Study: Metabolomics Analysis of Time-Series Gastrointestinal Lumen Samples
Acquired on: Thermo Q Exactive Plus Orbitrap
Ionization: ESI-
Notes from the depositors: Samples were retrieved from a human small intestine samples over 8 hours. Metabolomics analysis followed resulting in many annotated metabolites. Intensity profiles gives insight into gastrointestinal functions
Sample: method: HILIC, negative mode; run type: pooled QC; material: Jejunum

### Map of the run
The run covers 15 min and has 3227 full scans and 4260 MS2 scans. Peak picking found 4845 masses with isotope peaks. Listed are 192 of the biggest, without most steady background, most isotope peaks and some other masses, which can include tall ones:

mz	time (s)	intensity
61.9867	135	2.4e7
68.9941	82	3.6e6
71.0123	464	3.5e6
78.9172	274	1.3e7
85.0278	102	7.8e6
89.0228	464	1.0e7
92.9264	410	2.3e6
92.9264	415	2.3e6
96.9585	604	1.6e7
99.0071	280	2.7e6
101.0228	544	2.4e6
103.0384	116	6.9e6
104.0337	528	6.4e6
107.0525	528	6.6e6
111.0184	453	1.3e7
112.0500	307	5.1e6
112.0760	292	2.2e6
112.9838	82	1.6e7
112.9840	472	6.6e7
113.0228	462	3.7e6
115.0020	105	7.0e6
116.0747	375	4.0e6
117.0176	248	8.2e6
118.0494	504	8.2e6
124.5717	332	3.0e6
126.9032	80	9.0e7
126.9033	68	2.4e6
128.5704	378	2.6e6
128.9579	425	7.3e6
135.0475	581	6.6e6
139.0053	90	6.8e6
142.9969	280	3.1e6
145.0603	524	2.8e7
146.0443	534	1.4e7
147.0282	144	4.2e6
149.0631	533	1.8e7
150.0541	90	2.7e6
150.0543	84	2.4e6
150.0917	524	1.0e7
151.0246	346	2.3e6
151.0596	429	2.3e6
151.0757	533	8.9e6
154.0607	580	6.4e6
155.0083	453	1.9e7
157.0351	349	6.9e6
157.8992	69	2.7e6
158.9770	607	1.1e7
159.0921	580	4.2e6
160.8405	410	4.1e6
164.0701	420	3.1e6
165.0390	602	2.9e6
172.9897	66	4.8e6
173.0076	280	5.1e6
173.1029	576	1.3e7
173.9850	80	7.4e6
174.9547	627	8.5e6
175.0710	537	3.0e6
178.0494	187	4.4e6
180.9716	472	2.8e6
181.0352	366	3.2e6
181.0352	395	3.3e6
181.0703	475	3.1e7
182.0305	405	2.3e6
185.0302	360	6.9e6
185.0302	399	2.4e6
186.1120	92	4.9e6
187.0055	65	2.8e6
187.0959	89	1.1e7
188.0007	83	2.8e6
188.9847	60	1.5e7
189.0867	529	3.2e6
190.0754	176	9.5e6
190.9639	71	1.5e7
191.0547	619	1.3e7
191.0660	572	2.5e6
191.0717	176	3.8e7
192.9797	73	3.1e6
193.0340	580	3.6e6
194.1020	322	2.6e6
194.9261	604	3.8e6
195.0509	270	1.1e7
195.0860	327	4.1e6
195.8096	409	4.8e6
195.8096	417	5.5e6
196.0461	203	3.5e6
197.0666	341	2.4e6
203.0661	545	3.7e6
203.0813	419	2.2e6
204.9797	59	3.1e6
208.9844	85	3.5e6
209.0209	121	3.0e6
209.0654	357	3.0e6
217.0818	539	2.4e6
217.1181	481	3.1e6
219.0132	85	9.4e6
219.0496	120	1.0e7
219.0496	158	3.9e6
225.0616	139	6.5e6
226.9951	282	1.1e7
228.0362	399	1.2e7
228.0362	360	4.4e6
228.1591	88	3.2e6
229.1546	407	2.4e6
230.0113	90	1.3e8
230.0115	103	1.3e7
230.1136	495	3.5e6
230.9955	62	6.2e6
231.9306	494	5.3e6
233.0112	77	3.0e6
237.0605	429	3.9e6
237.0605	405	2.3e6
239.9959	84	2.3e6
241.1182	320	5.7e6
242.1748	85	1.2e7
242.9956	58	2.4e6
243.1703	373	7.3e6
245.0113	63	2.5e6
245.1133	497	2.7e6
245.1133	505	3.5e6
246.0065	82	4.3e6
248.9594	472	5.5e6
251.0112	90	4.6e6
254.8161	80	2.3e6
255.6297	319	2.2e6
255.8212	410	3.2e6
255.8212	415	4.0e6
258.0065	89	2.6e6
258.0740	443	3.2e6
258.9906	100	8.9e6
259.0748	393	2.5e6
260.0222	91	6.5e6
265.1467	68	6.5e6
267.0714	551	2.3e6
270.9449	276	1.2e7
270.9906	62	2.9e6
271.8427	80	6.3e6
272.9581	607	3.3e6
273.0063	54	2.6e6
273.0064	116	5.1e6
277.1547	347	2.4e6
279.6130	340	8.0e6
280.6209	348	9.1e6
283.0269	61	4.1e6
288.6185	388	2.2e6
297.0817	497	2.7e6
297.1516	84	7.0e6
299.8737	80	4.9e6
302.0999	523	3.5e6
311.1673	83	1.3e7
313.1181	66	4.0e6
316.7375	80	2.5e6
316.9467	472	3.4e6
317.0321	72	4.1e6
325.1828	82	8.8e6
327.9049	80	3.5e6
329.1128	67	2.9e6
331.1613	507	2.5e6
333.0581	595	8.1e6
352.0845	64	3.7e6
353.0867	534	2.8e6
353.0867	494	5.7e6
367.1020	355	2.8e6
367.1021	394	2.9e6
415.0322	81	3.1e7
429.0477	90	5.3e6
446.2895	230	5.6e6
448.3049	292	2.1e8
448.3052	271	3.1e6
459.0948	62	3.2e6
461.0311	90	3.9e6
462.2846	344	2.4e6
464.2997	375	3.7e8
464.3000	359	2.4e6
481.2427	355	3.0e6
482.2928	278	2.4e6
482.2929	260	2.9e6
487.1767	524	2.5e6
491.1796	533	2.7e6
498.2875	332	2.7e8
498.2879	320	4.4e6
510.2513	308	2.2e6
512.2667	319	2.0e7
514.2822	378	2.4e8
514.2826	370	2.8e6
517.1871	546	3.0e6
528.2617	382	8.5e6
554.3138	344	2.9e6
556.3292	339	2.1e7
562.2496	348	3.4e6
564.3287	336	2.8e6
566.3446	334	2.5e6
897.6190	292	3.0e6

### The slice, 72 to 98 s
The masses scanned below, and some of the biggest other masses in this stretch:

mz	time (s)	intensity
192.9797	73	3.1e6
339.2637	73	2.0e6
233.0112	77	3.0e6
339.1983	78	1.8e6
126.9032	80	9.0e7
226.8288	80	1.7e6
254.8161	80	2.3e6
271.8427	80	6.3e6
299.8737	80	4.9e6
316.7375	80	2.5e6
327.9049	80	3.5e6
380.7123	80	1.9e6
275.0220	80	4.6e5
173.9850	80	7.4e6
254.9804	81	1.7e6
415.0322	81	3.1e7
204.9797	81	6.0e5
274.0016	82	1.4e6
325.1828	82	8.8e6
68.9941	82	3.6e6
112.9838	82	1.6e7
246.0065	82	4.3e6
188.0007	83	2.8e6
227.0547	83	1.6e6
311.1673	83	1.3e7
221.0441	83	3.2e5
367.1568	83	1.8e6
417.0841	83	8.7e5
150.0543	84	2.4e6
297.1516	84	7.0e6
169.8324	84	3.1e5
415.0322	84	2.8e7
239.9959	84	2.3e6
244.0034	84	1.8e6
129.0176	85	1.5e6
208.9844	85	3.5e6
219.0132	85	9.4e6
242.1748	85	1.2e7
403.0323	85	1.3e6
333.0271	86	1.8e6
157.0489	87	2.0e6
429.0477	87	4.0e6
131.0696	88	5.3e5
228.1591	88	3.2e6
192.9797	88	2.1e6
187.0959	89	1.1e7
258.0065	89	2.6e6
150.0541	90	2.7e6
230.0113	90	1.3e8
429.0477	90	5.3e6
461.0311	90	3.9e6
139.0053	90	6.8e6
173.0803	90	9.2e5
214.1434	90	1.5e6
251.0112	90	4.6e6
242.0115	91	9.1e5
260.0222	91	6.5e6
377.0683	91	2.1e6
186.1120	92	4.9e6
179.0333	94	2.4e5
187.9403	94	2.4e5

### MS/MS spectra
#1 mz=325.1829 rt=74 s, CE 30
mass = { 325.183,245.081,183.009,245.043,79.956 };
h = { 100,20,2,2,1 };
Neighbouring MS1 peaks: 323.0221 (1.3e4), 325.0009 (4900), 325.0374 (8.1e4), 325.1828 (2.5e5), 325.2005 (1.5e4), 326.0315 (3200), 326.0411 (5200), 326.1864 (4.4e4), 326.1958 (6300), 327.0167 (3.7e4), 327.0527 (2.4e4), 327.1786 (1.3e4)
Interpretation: The ion is C18H29O3S-. This scan alone may not settle the call.

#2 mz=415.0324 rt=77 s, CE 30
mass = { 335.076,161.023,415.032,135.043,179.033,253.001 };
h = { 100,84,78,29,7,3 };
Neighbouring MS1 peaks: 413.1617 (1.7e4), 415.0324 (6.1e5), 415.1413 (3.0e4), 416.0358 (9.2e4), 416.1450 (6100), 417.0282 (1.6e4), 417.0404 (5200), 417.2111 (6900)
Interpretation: Best ion formula, uncertain: C16H15O11S-. Estimated probability 0.58.
Structure candidates for C16H16O11S [M-H]-, most likely first:
  O=C(C=Cc1ccc(O)c(O)c1)OC1CC(C(=O)O)=CC(O)C1OS(=O)(=O)O (27%)
  none of these (73%)
Fragment ions:
  135.043 C8H7O2-
  161.023 C9H5O3-
  179.033 C9H7O4-
  335.076 C16H15O8- (loss of SO3)
  415.032 precursor

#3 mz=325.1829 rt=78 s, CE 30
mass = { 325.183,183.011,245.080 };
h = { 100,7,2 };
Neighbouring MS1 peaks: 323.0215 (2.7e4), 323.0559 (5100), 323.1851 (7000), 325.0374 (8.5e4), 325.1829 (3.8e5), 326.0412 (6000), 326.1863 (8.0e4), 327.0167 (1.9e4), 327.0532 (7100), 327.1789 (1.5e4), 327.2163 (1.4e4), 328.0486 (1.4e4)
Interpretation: C18H29O3S-; most likely C18H30O3S as [M-H]-. No structure assigned. This scan alone may not settle the call. Estimated probability 0.84.
Fragment ions:
  183.011 C8H7O3S-
  325.183 precursor

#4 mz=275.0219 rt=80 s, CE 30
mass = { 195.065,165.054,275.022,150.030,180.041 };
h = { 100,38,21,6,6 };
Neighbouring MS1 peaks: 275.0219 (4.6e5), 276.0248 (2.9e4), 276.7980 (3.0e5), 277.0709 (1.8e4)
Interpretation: C10H11O7S-; most likely C10H12O7S as [M-H]-. No structure assigned. Estimated probability 1.00.
Structure candidates for C10H12O7S [M-H]-, most likely first:
  COc1cc(C(=O)CCO)ccc1OS(=O)(=O)O (in silico) (17%)
  none of these (83%)
Fragment ions:
  165.054 C9H9O3-
  195.065 C10H11O4- (loss of SO3)
  275.022 precursor

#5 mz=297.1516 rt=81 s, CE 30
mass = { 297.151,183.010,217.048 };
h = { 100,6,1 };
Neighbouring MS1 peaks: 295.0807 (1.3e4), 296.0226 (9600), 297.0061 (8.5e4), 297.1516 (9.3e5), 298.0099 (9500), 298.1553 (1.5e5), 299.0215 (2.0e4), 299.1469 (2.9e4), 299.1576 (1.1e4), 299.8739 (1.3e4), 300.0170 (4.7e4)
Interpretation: C16H25O3S-; most likely C16H26O3S as [M-H]-. No structure assigned. Estimated probability 0.93. Likely class: Benzene and substituted derivatives. This scan alone may not settle the call.
Structure candidates for C16H26O3S [M-H]-, most likely first:
  4-decan-3-ylbenzenesulfonic acid, CCCCCCCC(CC)c1ccc(S(=O)(=O)O)cc1 (17%)
  4-decan-2-ylbenzenesulfonic acid, CCCCCCCCC(C)c1ccc(S(=O)(=O)O)cc1 (6%)
  4-decylbenzenesulfonic acid, CCCCCCCCCCc1ccc(S(=O)(=O)O)cc1 (4%)
  4-decan-5-ylbenzenesulfonic acid, CCCCCC(CCCC)c1ccc(S(=O)(=O)O)cc1 (4%)
  C10-LAS, CCCCCCC(CCC)c1ccc(S(=O)(=O)O)cc1 (3%)
  none of these (66%)
Fragment ions:
  183.010 C8H7O3S-
  297.151 precursor

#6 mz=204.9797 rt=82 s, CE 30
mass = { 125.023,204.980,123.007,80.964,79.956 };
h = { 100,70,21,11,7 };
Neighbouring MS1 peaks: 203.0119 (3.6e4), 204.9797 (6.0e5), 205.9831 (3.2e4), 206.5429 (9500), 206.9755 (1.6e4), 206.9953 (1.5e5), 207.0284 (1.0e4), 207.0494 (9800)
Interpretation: C6H5O6S-; most likely C6H6O6S as [M-H]-. No structure assigned. Estimated probability 0.99. Likely class: Organic sulfuric acids and derivatives.
Structure candidates for C6H6O6S [M-H]-, most likely first:
  Pyrogallol-2-O-sulfate, O=S(=O)(O)Oc1c(O)cccc1O (6%)
  4-hydroxycatechol sulfate, O=S(=O)(O)Oc1cc(O)ccc1O (6%)
  Pyrogallol-1-O-sulphate, O=S(=O)(O)Oc1cccc(O)c1O (4%)
  (3,4-dihydroxyphenyl) hydrogen sulfate, O=S(=O)(O)Oc1ccc(O)c(O)c1 (in silico) (4%)
  none of these (80%)
Fragment ions:
  80.964 HO3S-
  125.023 C6H5O3- (loss of SO3)
  204.980 precursor

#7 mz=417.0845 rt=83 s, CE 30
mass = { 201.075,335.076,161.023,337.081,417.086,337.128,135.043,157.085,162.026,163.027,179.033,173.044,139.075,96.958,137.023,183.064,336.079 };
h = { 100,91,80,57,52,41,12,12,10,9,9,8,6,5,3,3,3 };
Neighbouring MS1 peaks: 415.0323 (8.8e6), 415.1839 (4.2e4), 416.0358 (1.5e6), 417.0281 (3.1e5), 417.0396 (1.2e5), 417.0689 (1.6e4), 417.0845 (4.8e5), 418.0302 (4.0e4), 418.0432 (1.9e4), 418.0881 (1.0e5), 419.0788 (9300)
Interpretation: Neutral losses: SO3 to 337.128. Tentative formulas, best first: C18H17N4O6S- 0.15.

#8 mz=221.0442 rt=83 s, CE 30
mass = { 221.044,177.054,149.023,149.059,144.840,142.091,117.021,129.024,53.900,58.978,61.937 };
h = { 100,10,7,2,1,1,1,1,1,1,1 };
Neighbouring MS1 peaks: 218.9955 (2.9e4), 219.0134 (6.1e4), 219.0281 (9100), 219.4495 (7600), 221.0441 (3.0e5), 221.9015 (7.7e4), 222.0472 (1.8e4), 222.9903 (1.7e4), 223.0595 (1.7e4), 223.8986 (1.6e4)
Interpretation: The ion is C11H9O5-. This scan alone may not settle the call. Estimated probability 0.95.
Structure candidates for C11H10O5 [M-H]-, most likely first:
  2-(8-hydroxy-4-oxo-2,3-dihydrochromen-6-yl)acetic acid, O=C(O)Cc1cc(O)c2c(c1)C(=O)CCO2 (7%)
  Ochratoxin beta, CC1Cc2ccc(C(=O)O)c(O)c2C(=O)O1 (3%)
  CC1CC(=O)c2cc(C(=O)O)cc(O)c2O1 (3%)
  none of these (87%)
Fragment ions:
  149.023 C8H5O3- (loss of C3H4O2)
  149.059 C9H9O2- (loss of C2O3)
  177.054 C10H9O3- (loss of CO2)
  221.044 precursor

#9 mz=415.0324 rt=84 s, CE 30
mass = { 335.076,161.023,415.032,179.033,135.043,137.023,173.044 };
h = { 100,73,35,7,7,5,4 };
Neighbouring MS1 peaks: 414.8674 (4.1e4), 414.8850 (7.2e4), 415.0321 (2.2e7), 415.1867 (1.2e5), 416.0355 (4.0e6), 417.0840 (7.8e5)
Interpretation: Best ion formula, uncertain: C16H15O11S-. Estimated probability 0.58.
Structure candidates for C16H16O11S [M-H]-, most likely first:
  O=C(C=Cc1ccc(O)c(O)c1)OC1CC(C(=O)O)=CC(O)C1OS(=O)(=O)O (27%)
  none of these (73%)
Fragment ions:
  135.043 C8H7O2-
  137.023 C7H5O3-
  161.023 C9H5O3-
  179.033 C9H7O4-
  335.076 C16H15O8- (loss of SO3)
  415.032 precursor

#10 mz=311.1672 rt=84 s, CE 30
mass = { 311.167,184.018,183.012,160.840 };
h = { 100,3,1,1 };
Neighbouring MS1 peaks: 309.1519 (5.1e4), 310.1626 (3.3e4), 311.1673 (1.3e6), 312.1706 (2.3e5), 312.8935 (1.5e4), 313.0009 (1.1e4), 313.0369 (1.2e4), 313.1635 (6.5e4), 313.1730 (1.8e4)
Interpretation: Best ion formula, uncertain: C17H27O3S-. Estimated probability 0.53.
Fragment ions:
  183.012 C8H7O3S-
  311.167 precursor

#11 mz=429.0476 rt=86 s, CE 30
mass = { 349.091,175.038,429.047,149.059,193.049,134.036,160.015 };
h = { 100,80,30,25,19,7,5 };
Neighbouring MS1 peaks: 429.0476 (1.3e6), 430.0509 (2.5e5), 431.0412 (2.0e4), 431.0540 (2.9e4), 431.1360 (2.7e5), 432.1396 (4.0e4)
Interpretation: C17H17O11S-; most likely C17H18O11S as [M-H]-. No structure assigned. Estimated probability 0.98. Likely class: Cinnamic acids and derivatives.
Structure candidates for C17H18O11S [M-H]-, most likely first:
  COc1cc(C=CC(=O)OC2CC3(O)CC(OC3=O)C2O)ccc1OS(=O)(=O)O (in silico) (13%)
  COc1cc(C=CC(=O)OC2C(O)CC3(O)CC2OC3=O)ccc1OS(=O)(=O)O (in silico) (4%)
  COc1cc(C=CC(=O)OC2CC(C(=O)O)=CC(O)C2OS(=O)(=O)O)ccc1O (in silico) (3%)
  none of these (80%)
Fragment ions:
  149.059 C9H9O2-
  175.038 C10H7O3-
  193.049 C10H9O4-
  349.091 C17H17O8- (loss of SO3)
  429.047 precursor

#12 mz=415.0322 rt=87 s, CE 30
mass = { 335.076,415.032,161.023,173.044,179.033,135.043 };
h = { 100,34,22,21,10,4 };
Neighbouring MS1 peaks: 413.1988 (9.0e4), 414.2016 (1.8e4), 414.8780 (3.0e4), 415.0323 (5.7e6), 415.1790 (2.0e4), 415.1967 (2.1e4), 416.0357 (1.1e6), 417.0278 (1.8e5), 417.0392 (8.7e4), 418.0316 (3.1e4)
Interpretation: Best ion formula, uncertain: C16H15O11S-. Estimated probability 0.58.
Structure candidates for C16H16O11S [M-H]-, most likely first:
  O=C(C=Cc1ccc(O)c(O)c1)OC1CC(C(=O)O)=CC(O)C1OS(=O)(=O)O (27%)
  none of these (73%)
Fragment ions:
  135.043 C8H7O2-
  161.023 C9H5O3-
  173.044 C7H9O5-
  179.033 C9H7O4-
  335.076 C16H15O8- (loss of SO3)
  415.032 precursor

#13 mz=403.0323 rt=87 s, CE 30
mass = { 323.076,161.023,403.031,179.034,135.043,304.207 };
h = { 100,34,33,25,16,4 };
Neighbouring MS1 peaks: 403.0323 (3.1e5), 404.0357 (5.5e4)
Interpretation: Best ion formula, uncertain: C15H15O11S-. Estimated probability 0.64.
Structure candidates for C15H16O11S [M-H]-, most likely first:
  O=C(C=Cc1ccc(O)c(O)c1)OCC(O)C1CC(OS(=O)(=O)O)C(=O)O1 (in silico) (7%)
  O=C(C=Cc1ccc(O)c(O)c1)OCC(OS(=O)(=O)O)C1CC(O)C(=O)O1 (in silico) (3%)
  none of these (90%)
Fragment ions:
  135.043 C8H7O2-
  161.023 C9H5O3-
  179.034 C9H7O4-
  323.076 C15H15O8- (loss of SO3)
  403.031 precursor

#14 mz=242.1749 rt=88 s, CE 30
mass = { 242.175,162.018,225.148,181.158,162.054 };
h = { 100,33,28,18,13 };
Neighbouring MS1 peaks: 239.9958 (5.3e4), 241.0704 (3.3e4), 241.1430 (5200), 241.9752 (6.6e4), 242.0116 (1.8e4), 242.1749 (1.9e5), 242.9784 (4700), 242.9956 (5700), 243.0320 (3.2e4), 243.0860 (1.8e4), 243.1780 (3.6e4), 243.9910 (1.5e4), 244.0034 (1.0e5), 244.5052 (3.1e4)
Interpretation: C13H24NO3-; most likely C13H25NO3 as [M-H]-. No structure assigned.

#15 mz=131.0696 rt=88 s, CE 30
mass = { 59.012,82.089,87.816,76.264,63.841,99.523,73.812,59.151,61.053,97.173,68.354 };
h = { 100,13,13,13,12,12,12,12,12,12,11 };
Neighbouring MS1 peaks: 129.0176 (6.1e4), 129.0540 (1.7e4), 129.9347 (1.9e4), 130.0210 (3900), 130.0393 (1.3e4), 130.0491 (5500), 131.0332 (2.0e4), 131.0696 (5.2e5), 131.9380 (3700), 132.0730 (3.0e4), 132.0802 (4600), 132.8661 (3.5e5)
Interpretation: Best ion formula, uncertain: C6H11O3-. Some main peaks are unassigned, so the spectrum may be mixed.

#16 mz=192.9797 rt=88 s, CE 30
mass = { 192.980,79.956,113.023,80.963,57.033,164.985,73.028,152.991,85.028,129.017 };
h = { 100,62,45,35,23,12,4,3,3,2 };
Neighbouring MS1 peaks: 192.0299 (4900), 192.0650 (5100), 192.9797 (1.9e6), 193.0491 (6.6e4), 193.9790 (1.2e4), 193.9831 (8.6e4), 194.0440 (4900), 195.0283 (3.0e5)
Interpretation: C5H5O6S-; most likely C5H6O6S as [M-H]-. No structure assigned. Estimated probability 0.97.
Fragment ions:
  57.033 C3H5O-
  73.028 C3H5O2-
  80.963 HO3S-
  85.028 C4H5O2-
  113.023 C5H5O3- (loss of SO3)
  164.985 C4H5O5S- (loss of CO)
  192.980 precursor

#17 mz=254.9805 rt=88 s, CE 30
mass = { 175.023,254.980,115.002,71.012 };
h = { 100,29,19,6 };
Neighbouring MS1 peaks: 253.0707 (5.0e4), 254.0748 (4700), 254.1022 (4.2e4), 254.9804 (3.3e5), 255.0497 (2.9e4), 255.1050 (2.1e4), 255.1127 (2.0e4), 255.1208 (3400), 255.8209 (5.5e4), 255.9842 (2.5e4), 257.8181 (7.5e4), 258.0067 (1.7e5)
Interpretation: C6H7O9S-; most likely C6H8O9S as [M-H]-. No structure assigned. Estimated probability 0.99.
Structure candidates for C6H8O9S [M-H]-, most likely first:
  ascorbic acid 2-sulfate, O=C1OC(C(O)CO)C(O)=C1OS(=O)(=O)O (24%)
  Ascorbic acid 3-sulfate, O=C1OC(C(O)CO)C(OS(=O)(=O)O)=C1O (8%)
  none of these (68%)
Fragment ions:
  71.012 C3H3O2-
  115.002 C4H3O4-
  175.023 C6H7O6- (loss of SO3)
  254.980 precursor

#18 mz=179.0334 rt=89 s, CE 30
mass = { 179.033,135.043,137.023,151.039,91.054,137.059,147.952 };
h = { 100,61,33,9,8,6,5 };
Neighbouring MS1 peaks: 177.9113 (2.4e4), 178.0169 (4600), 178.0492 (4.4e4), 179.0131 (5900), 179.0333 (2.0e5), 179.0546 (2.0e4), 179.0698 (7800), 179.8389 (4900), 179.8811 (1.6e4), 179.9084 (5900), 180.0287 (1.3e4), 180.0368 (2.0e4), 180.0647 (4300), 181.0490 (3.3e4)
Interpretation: The ion is C9H7O4-. Possibly formed in the source. Estimated probability 0.91.
Fragment ions:
  91.054 C7H7- (loss of C2O4)
  135.043 C8H7O2- (loss of CO2)
  137.023 C7H5O3- (loss of C2H2O)
  151.039 C8H7O3- (loss of CO)
  179.033 precursor

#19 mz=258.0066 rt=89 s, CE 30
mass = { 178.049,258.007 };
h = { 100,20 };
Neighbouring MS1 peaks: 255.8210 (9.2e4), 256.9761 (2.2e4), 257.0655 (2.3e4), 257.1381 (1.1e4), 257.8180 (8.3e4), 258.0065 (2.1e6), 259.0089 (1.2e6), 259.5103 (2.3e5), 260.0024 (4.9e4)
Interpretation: Neutral losses: SO3 to 178.049.

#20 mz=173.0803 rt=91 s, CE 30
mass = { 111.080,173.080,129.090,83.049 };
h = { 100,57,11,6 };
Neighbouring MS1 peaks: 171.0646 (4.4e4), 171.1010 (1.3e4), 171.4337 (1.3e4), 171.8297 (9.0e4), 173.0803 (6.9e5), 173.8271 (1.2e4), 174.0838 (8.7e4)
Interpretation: Likely Suberic acid, O=C(O)CCCCCCC(=O)O (C8H14O4, [M-H]-). Estimated probability 0.82.
Structure candidates for C8H14O4 [M-H]-, most likely first:
  Suberic acid, O=C(O)CCCCCCC(=O)O (82%)
  none of these (18%)
Fragment ions:
  83.049 C5H7O- (loss of C3H6O3)
  111.080 C7H11O- (loss of CH2O3)
  129.090 C7H13O2- (loss of CO2)
  173.080 precursor

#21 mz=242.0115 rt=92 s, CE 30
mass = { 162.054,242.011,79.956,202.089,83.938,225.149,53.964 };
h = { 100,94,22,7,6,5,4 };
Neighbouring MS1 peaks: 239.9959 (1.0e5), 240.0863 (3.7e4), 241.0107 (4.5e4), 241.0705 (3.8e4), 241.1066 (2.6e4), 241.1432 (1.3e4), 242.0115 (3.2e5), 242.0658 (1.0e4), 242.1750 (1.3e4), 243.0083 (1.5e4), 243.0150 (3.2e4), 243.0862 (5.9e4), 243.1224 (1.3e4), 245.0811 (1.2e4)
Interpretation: C9H8NO5S-; most likely C9H9NO5S as [M-H]-. No structure assigned. Estimated probability 0.83.
Fragment ions:
  162.054 C9H8NO2- (loss of SO3)
  242.011 precursor

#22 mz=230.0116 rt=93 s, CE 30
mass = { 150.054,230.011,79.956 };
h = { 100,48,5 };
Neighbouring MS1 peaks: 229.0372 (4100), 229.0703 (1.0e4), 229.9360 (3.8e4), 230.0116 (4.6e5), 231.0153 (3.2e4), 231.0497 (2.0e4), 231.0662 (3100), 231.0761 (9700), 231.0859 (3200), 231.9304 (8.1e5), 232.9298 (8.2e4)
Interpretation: C8H9NO5S, seen as [M-H]-; assigned to Paracetamol sulfate, CC(=O)Nc1ccc(OS(=O)(=O)O)cc1. Estimated probability 0.96.
Structure candidates for C8H9NO5S [M-H]-, most likely first:
  Paracetamol sulfate, CC(=O)Nc1ccc(OS(=O)(=O)O)cc1 (96%)
  none of these (4%)
Fragment ions:
  150.054 C8H8NO2- (*Oc1ccc(NC(C)=O)cc1)
  230.011 precursor

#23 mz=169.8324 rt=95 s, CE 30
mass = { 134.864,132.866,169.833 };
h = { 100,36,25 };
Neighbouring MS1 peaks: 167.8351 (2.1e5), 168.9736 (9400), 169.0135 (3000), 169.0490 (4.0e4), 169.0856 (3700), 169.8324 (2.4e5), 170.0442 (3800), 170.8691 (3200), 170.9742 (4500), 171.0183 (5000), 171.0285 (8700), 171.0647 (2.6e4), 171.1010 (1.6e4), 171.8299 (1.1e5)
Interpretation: Likely inorganic or metal-containing ion. Estimated probability 0.65.

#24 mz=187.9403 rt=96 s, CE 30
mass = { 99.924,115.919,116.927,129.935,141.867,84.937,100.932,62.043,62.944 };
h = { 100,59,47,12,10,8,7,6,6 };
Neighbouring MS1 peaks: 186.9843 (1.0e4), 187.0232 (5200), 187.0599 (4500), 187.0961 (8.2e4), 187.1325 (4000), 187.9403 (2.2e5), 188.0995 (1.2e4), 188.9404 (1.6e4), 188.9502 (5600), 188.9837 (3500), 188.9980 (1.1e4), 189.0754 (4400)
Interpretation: Likely inorganic or metal-containing ion. Estimated probability 0.80.

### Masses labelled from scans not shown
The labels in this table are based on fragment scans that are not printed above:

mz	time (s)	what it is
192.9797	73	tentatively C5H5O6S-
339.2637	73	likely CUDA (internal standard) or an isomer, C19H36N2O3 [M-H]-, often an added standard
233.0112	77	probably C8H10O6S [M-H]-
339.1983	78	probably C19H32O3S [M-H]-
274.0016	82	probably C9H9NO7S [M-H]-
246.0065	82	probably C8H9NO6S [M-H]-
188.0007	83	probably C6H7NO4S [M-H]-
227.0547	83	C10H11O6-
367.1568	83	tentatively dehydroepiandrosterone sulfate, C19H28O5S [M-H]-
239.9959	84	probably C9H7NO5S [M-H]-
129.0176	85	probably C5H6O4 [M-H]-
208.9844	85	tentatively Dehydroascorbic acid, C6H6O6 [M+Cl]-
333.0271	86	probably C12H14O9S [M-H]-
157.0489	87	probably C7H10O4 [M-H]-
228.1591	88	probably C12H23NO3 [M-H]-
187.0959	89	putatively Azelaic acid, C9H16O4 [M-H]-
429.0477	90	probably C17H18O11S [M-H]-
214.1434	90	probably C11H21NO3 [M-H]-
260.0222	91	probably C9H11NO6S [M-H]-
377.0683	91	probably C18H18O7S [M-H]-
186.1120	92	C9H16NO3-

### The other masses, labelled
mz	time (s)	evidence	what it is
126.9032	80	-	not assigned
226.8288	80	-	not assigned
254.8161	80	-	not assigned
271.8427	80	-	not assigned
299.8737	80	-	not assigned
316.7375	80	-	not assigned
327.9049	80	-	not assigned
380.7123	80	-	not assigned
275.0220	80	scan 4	probably C10H12O7S [M-H]-
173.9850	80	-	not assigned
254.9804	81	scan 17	probably C6H8O9S [M-H]-
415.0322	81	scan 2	tentatively C16H15O11S-
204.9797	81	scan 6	probably C6H6O6S [M-H]-
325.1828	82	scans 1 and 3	probably C18H30O3S [M-H]-
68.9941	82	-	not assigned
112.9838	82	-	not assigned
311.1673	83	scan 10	tentatively C17H27O3S-
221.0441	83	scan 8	probably C11H9O5-
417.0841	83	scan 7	not assigned
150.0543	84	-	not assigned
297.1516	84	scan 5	probably C16H26O3S [M-H]-
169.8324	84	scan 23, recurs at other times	probably an inorganic or metal-containing ion (perhaps background, or a peak's tail)
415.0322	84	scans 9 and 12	tentatively C16H15O11S-
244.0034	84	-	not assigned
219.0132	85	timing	probably [M+HCOO]- of the molecule that gives 208.9844 (tentatively Dehydroascorbic acid)
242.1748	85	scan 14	probably C13H25NO3 [M-H]-
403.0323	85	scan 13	tentatively C15H15O11S-
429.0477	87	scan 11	probably C17H18O11S [M-H]-
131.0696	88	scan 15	tentatively C6H11O3- (the spectrum may be mixed)
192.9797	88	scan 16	probably C5H6O6S [M-H]-
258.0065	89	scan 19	not assigned
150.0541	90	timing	probably an in-source fragment of the molecule that gives 230.0113 (Paracetamol sulfate)
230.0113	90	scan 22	Paracetamol sulfate, C8H9NO5S [M-H]-
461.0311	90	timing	probably [2M-H]- of the molecule that gives 230.0113 (Paracetamol sulfate)
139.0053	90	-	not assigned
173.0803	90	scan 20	likely Suberic acid, C8H14O4 [M-H]-
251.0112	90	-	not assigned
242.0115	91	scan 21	probably C9H9NO5S [M-H]-
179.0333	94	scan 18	C9H7O4-
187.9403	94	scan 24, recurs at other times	probably an inorganic or metal-containing ion (perhaps background, or a peak's tail)

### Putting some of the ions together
- At 85 s, 2 masses probably come from one molecule, tentatively Dehydroascorbic acid (C6H6O6): 208.9844 [M+Cl]- and 219.0132 [M+HCOO]-.
- At 90 s, 3 masses probably come from one molecule, Paracetamol sulfate (C8H9NO5S): 230.0113 [M-H]-, 461.0311 [2M-H]- and 150.0541 fragment.